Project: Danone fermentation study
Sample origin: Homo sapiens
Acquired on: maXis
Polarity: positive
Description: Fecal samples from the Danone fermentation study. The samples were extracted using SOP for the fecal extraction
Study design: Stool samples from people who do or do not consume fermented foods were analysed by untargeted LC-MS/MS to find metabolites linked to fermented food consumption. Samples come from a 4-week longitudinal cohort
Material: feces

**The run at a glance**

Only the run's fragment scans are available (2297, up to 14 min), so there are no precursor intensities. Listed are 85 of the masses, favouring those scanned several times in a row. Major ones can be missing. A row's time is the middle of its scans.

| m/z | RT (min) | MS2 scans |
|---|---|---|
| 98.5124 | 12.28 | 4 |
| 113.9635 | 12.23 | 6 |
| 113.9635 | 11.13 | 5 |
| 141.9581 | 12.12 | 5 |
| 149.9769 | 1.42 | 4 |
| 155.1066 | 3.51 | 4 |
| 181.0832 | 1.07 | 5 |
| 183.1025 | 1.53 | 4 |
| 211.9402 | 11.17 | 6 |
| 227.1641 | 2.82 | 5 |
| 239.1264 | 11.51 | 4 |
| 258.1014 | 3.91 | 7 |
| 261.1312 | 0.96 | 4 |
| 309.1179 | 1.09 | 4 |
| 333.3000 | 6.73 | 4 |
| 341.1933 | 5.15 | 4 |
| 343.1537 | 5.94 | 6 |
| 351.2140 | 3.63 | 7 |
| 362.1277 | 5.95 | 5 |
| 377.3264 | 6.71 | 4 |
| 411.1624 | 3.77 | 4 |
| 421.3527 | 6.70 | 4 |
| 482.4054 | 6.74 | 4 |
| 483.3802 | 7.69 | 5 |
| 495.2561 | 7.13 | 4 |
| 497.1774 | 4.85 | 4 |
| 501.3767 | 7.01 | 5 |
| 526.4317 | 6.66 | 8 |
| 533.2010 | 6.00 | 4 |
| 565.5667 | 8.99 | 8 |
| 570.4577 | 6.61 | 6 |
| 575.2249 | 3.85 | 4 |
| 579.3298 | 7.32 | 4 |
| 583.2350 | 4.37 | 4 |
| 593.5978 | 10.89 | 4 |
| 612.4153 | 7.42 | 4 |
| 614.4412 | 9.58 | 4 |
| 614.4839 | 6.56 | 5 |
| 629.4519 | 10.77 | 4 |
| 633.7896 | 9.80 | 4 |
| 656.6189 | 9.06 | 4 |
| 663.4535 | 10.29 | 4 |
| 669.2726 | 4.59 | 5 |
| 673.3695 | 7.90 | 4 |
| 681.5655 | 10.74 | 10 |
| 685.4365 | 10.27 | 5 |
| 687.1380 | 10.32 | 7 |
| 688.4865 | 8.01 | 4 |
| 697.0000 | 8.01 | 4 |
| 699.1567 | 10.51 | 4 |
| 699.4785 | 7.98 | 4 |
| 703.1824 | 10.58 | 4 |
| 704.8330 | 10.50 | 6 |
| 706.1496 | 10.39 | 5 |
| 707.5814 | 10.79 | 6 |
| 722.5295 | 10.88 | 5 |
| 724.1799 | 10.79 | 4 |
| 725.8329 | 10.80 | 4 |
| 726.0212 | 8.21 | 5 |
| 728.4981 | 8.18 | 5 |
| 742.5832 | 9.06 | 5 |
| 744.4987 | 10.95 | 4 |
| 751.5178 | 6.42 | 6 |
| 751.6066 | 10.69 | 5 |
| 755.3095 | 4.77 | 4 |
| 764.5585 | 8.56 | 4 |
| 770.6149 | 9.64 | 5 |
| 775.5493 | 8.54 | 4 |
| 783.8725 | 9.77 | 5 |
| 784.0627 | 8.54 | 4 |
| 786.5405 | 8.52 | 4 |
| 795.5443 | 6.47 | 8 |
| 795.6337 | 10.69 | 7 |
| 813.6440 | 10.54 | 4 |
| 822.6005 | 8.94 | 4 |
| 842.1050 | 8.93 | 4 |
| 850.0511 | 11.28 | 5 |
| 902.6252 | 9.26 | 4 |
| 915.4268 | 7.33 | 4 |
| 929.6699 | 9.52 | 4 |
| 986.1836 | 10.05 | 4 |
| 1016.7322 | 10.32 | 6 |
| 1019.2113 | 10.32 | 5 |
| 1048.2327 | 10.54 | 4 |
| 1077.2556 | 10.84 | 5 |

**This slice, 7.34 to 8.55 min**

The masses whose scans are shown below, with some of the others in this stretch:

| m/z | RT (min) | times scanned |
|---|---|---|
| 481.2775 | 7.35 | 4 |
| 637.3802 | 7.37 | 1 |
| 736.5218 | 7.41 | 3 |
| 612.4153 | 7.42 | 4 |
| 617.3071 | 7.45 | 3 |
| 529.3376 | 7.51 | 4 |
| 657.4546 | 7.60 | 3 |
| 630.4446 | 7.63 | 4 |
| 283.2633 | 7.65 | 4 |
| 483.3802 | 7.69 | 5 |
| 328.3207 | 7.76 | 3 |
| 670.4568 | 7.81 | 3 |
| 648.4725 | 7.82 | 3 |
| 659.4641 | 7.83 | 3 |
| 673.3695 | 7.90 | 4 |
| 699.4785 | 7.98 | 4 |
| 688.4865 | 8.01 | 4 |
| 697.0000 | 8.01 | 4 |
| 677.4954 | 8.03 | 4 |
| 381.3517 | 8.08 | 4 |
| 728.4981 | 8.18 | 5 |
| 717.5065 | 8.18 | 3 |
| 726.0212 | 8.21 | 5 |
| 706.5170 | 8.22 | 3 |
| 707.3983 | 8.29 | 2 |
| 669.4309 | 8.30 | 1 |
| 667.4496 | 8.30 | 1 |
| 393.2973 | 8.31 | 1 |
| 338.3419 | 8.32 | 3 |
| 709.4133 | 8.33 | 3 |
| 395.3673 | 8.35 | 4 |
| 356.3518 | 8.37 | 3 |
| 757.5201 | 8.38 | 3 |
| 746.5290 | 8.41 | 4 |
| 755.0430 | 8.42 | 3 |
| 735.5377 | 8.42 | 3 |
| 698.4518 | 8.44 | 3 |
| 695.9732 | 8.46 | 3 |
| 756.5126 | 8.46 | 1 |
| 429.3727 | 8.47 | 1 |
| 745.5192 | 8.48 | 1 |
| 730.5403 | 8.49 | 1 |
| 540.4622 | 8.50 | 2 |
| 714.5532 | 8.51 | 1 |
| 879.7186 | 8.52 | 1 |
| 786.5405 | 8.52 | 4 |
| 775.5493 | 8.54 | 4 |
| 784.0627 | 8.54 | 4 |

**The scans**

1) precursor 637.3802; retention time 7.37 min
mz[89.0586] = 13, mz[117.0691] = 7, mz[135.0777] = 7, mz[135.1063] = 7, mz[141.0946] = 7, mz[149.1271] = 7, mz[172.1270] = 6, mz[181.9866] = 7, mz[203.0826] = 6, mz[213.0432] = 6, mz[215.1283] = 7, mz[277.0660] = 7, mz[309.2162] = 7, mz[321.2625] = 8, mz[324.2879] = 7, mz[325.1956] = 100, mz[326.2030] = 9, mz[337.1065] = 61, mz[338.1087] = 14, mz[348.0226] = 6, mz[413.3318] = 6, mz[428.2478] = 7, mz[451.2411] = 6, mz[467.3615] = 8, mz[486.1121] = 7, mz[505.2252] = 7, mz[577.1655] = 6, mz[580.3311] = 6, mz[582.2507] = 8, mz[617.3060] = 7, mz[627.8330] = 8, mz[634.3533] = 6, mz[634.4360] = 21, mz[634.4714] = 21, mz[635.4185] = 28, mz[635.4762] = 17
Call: By mass alone: 149.1271 C6H17N2O2+, 117.0691 C9H9+, 89.0586 C4H9O2+. No confident formula. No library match.

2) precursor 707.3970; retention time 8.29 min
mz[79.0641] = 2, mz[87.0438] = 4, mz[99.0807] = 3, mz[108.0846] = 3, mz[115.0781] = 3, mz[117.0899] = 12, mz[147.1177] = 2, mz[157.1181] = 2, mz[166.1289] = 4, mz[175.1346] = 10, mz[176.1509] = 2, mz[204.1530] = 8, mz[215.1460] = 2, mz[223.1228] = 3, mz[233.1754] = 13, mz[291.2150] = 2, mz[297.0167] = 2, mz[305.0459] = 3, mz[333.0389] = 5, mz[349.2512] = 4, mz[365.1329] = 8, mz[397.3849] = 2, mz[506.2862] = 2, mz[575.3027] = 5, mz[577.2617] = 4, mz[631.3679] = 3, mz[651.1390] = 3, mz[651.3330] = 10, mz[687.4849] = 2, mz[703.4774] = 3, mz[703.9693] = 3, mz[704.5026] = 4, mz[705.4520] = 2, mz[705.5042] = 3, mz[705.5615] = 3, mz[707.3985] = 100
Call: Losses from the precursor: C4H8 to 651.3330. By mass alone: 99.0807 C6H11O+, 87.0438 C4H7O2+. No confident formula. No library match.

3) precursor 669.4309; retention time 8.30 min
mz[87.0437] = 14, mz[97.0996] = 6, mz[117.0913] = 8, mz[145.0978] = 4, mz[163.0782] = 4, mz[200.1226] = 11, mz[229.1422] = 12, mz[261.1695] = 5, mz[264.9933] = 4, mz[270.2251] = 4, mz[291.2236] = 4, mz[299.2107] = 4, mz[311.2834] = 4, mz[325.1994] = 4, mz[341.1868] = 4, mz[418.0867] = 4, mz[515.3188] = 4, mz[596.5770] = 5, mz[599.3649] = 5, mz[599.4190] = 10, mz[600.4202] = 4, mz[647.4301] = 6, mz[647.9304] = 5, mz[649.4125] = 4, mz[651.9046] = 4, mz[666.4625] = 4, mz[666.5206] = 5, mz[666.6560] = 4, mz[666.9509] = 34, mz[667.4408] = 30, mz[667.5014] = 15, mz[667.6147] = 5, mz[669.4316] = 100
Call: By mass alone: 117.0913 C6H13O2+, 87.0437 C4H7O2+. No confident formula. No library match.

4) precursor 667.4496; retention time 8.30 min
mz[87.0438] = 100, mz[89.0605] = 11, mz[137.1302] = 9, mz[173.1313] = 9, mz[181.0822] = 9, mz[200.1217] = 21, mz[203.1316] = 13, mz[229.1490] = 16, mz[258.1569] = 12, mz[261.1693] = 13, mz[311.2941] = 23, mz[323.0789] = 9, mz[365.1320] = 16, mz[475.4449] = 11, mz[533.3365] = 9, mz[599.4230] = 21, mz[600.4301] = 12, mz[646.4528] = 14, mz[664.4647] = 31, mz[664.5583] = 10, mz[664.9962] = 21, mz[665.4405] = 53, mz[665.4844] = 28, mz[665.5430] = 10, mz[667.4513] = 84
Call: By mass alone: 173.1313 C13H17+, 87.0438 C4H7O2+. No confident formula. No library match.

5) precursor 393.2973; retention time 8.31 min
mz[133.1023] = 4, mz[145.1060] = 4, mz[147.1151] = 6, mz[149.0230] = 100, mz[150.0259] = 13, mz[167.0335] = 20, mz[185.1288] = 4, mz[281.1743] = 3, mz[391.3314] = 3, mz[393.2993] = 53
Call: Best ion formula, uncertain: C24H41O4+. A better scan would help confirm this.
Peak formulas, by exact mass:
  393.2993 = precursor
  167.0335 = C8H7O4+
  149.0230 = C8H5O3+

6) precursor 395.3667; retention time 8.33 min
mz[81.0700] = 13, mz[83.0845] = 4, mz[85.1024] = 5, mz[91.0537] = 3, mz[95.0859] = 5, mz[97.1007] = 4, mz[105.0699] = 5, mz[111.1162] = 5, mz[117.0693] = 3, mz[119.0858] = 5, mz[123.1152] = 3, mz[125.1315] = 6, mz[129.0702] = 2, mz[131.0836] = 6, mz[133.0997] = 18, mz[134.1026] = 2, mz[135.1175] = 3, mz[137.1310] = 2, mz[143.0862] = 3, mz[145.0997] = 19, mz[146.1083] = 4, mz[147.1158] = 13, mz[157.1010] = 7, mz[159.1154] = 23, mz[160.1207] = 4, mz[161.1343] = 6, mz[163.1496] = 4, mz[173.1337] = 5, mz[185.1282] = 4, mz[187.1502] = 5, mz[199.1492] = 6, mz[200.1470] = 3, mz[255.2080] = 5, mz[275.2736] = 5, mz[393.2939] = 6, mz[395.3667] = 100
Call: Best ion formula, uncertain: C29H47+.

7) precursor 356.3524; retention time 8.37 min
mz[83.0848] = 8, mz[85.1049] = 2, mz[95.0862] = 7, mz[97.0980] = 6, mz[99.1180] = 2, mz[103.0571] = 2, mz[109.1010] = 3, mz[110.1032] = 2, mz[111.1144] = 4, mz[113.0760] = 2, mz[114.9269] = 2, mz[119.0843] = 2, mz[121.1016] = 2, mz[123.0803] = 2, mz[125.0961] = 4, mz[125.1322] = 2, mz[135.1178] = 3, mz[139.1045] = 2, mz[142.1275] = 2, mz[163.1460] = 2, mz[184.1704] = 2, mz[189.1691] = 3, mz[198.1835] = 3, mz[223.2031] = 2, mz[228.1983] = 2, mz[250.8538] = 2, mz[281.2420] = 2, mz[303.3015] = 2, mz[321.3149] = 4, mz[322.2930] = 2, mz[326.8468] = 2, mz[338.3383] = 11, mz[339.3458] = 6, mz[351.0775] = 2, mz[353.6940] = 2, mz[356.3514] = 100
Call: Composition C22H46NO2+; not identified further.

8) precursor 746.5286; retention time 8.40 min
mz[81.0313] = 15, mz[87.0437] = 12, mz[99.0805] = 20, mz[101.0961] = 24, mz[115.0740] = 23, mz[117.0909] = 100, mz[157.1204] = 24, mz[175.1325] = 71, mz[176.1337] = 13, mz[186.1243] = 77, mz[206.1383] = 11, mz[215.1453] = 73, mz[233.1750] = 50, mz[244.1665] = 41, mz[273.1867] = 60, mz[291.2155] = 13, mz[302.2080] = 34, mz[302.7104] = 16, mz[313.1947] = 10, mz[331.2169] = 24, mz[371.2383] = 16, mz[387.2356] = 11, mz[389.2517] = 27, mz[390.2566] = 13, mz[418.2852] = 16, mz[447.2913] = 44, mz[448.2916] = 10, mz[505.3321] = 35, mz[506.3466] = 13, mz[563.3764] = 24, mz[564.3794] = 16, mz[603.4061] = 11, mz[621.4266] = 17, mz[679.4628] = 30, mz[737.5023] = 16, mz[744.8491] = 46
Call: By mass alone: 117.0909 C6H13O2+, 101.0961 C6H13O+, 99.0805 C6H11O+, 87.0437 C4H7O2+. No confident formula. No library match.

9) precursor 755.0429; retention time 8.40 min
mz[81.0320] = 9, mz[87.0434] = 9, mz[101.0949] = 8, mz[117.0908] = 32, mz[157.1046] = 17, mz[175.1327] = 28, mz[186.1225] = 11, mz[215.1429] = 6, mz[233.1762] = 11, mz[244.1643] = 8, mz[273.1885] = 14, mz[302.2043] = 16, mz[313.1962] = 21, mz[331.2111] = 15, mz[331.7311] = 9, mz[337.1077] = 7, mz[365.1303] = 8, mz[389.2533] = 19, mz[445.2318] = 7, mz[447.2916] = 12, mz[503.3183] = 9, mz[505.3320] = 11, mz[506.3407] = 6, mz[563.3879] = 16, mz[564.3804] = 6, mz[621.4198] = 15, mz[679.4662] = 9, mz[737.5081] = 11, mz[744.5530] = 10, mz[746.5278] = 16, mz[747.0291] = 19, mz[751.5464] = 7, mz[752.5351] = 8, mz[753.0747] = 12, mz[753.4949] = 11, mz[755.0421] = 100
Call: By mass alone: 117.0908 C6H13O2+, 87.0434 C4H7O2+. No confident formula. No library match.

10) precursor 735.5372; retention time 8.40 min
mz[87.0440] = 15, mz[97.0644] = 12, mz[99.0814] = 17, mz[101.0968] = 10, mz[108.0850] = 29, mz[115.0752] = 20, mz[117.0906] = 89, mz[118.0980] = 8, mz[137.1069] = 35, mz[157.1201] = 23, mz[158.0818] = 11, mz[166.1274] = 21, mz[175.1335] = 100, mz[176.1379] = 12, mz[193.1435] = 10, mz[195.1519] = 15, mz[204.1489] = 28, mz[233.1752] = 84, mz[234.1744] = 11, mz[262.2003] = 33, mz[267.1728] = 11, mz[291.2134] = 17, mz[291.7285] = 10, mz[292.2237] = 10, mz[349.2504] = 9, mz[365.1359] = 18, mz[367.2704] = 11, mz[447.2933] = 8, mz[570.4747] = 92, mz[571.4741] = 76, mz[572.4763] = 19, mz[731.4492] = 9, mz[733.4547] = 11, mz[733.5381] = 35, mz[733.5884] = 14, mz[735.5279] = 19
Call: By mass alone: 137.1069 C8H13N2+, 118.0980 C4H12N3O+, 115.0752 C6H11O2+, 87.0440 C4H7O2+. No confident formula. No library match.

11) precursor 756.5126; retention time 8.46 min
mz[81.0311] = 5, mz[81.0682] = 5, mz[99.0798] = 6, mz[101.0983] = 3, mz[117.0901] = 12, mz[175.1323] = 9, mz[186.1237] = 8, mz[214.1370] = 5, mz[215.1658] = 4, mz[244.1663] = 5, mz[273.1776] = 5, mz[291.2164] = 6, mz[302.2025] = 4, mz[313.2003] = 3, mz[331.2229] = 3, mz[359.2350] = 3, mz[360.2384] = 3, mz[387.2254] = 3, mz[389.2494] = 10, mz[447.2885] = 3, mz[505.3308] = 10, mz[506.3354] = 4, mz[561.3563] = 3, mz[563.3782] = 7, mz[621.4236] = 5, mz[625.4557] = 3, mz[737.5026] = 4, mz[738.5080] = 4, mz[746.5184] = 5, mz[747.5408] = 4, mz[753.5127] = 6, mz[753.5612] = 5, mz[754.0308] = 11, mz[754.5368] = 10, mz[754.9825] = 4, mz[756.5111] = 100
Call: Best ion formula, uncertain: C41H75NO9P+. A better scan would help confirm this.

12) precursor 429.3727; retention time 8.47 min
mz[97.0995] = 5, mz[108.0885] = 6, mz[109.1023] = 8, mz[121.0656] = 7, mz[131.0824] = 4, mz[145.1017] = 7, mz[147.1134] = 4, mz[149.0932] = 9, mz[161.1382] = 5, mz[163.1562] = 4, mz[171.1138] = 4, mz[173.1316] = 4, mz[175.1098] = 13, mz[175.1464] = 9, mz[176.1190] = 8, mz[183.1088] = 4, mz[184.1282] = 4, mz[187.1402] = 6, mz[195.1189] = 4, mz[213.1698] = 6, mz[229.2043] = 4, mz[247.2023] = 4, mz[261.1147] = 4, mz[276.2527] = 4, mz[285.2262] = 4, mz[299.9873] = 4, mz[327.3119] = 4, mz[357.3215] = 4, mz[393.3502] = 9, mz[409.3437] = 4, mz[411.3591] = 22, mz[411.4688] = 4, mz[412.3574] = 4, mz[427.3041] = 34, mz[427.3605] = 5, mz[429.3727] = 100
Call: Best ion formula, uncertain: C29H49O2+.

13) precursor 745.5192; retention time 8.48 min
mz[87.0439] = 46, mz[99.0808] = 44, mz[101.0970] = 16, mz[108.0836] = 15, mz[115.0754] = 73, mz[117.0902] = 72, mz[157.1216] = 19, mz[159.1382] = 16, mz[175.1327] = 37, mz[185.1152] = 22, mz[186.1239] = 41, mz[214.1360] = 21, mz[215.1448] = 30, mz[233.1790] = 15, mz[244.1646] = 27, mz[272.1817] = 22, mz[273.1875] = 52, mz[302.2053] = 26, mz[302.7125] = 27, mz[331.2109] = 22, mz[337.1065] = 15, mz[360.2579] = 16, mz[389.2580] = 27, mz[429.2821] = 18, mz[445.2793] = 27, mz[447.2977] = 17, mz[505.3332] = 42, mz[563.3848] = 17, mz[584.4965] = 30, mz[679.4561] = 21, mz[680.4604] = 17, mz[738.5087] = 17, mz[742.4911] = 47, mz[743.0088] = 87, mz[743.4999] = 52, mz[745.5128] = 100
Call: By mass alone: 159.1382 C9H19O2+, 115.0754 C6H11O2+, 99.0808 C6H11O+, 87.0439 C4H7O2+. No confident formula. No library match.

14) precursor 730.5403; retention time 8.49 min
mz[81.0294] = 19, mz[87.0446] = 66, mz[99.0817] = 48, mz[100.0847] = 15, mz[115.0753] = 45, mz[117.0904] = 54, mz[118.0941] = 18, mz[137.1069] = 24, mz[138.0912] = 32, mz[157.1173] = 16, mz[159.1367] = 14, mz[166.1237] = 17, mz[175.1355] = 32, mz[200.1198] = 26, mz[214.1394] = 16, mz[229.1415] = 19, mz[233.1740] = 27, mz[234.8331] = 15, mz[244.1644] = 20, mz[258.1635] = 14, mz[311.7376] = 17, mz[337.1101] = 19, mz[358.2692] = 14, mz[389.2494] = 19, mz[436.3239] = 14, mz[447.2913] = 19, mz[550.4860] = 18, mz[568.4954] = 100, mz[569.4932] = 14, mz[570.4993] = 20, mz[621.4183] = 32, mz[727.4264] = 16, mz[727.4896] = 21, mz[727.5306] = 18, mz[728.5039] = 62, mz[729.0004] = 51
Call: By mass alone: 138.0912 C8H12NO+, 137.1069 C8H13N2+, 115.0753 C6H11O2+, 87.0446 C4H7O2+. No confident formula. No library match.

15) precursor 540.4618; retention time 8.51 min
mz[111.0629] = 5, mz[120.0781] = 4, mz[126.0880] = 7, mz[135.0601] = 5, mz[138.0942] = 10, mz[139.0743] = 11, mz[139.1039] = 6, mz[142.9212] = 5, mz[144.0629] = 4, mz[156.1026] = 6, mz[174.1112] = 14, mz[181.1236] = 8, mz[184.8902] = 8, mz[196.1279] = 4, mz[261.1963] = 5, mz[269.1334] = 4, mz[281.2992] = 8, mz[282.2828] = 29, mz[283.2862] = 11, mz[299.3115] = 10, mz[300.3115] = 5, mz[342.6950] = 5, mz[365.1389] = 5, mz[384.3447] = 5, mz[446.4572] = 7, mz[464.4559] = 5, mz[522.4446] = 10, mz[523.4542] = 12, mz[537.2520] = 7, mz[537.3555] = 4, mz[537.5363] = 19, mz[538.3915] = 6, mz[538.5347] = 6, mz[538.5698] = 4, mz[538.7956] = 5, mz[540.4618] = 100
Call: Best ion formula, uncertain: C32H62NO5+. A better scan would help confirm this.

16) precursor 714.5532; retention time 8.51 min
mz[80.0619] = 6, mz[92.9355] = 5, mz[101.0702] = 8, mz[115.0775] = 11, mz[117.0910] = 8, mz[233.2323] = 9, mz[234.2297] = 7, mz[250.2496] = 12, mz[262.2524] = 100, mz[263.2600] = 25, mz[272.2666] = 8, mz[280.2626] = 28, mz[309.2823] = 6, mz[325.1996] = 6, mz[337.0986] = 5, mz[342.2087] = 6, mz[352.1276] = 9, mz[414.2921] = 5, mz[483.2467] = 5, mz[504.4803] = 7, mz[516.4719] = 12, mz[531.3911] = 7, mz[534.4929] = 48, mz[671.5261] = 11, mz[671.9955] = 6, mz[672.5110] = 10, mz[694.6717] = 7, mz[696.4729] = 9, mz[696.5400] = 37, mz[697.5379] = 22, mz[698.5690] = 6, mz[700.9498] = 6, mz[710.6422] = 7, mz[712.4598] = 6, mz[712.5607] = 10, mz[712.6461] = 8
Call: Likely the lipid HexCer 34:2;O3 (C40H75NO9, [M+H]+).
Peak formulas, by exact mass:
  696.5400 = C40H74NO8+ (loss of H2O)
  325.1996 = C18H29O5+
  280.2626 = C18H34NO+
  262.2524 = C18H32N+
  117.0910 = C6H13O2+

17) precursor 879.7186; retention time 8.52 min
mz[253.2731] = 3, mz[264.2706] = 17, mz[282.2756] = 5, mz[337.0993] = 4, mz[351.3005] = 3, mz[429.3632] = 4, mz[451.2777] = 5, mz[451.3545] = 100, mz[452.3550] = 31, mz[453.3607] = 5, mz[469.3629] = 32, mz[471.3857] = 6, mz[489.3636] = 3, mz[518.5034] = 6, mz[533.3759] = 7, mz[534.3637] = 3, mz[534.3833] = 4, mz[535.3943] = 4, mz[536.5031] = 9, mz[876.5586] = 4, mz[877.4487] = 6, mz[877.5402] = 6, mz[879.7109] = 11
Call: Best ion formula, uncertain: C58H96NaO4+.
Peak formulas, by exact mass:
  879.7109 = precursor
  469.3629 = C29H50NaO3+

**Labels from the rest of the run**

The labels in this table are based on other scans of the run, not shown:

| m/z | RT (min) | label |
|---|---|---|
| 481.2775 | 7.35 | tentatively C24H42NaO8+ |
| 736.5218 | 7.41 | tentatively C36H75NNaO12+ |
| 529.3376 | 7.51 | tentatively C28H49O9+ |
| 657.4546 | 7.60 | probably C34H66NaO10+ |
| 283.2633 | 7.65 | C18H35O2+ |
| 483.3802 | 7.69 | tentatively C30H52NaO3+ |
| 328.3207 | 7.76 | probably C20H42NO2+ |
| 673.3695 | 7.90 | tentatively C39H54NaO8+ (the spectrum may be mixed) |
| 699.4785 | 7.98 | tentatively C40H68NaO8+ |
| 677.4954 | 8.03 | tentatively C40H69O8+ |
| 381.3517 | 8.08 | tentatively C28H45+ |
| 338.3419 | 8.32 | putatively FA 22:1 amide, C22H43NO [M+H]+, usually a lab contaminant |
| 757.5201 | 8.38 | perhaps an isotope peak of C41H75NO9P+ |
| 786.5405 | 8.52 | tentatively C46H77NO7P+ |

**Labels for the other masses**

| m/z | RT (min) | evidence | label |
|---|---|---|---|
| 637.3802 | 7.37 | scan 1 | not assigned |
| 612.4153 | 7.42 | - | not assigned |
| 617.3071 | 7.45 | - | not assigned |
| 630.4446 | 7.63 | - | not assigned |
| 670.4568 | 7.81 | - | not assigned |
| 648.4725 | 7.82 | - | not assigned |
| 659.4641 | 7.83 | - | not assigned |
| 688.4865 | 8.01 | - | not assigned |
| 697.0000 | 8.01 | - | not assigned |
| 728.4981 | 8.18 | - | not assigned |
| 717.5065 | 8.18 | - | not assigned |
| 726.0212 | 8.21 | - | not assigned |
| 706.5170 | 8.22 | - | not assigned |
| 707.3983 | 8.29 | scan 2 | not assigned |
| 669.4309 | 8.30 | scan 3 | not assigned |
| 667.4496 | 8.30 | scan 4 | not assigned |
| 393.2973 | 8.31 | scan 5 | tentatively C24H41O4+ |
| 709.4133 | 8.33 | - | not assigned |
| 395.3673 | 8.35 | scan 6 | tentatively C29H47+ |
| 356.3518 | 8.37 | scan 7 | probably C22H46NO2+ |
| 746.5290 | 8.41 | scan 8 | not assigned |
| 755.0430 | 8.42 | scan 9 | not assigned |
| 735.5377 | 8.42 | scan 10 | not assigned |
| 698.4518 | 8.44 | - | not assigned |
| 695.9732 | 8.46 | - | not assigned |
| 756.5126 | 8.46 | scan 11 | tentatively C41H75NO9P+ |
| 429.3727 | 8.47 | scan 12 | tentatively C29H49O2+ |
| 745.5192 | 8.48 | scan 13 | not assigned |
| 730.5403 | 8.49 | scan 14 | not assigned |
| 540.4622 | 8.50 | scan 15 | tentatively C32H62NO5+ |
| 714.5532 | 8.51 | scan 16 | likely HexCer 34:2;O3, C40H75NO9 [M+H]+ |
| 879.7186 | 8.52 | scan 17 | tentatively C58H96NaO4+ |
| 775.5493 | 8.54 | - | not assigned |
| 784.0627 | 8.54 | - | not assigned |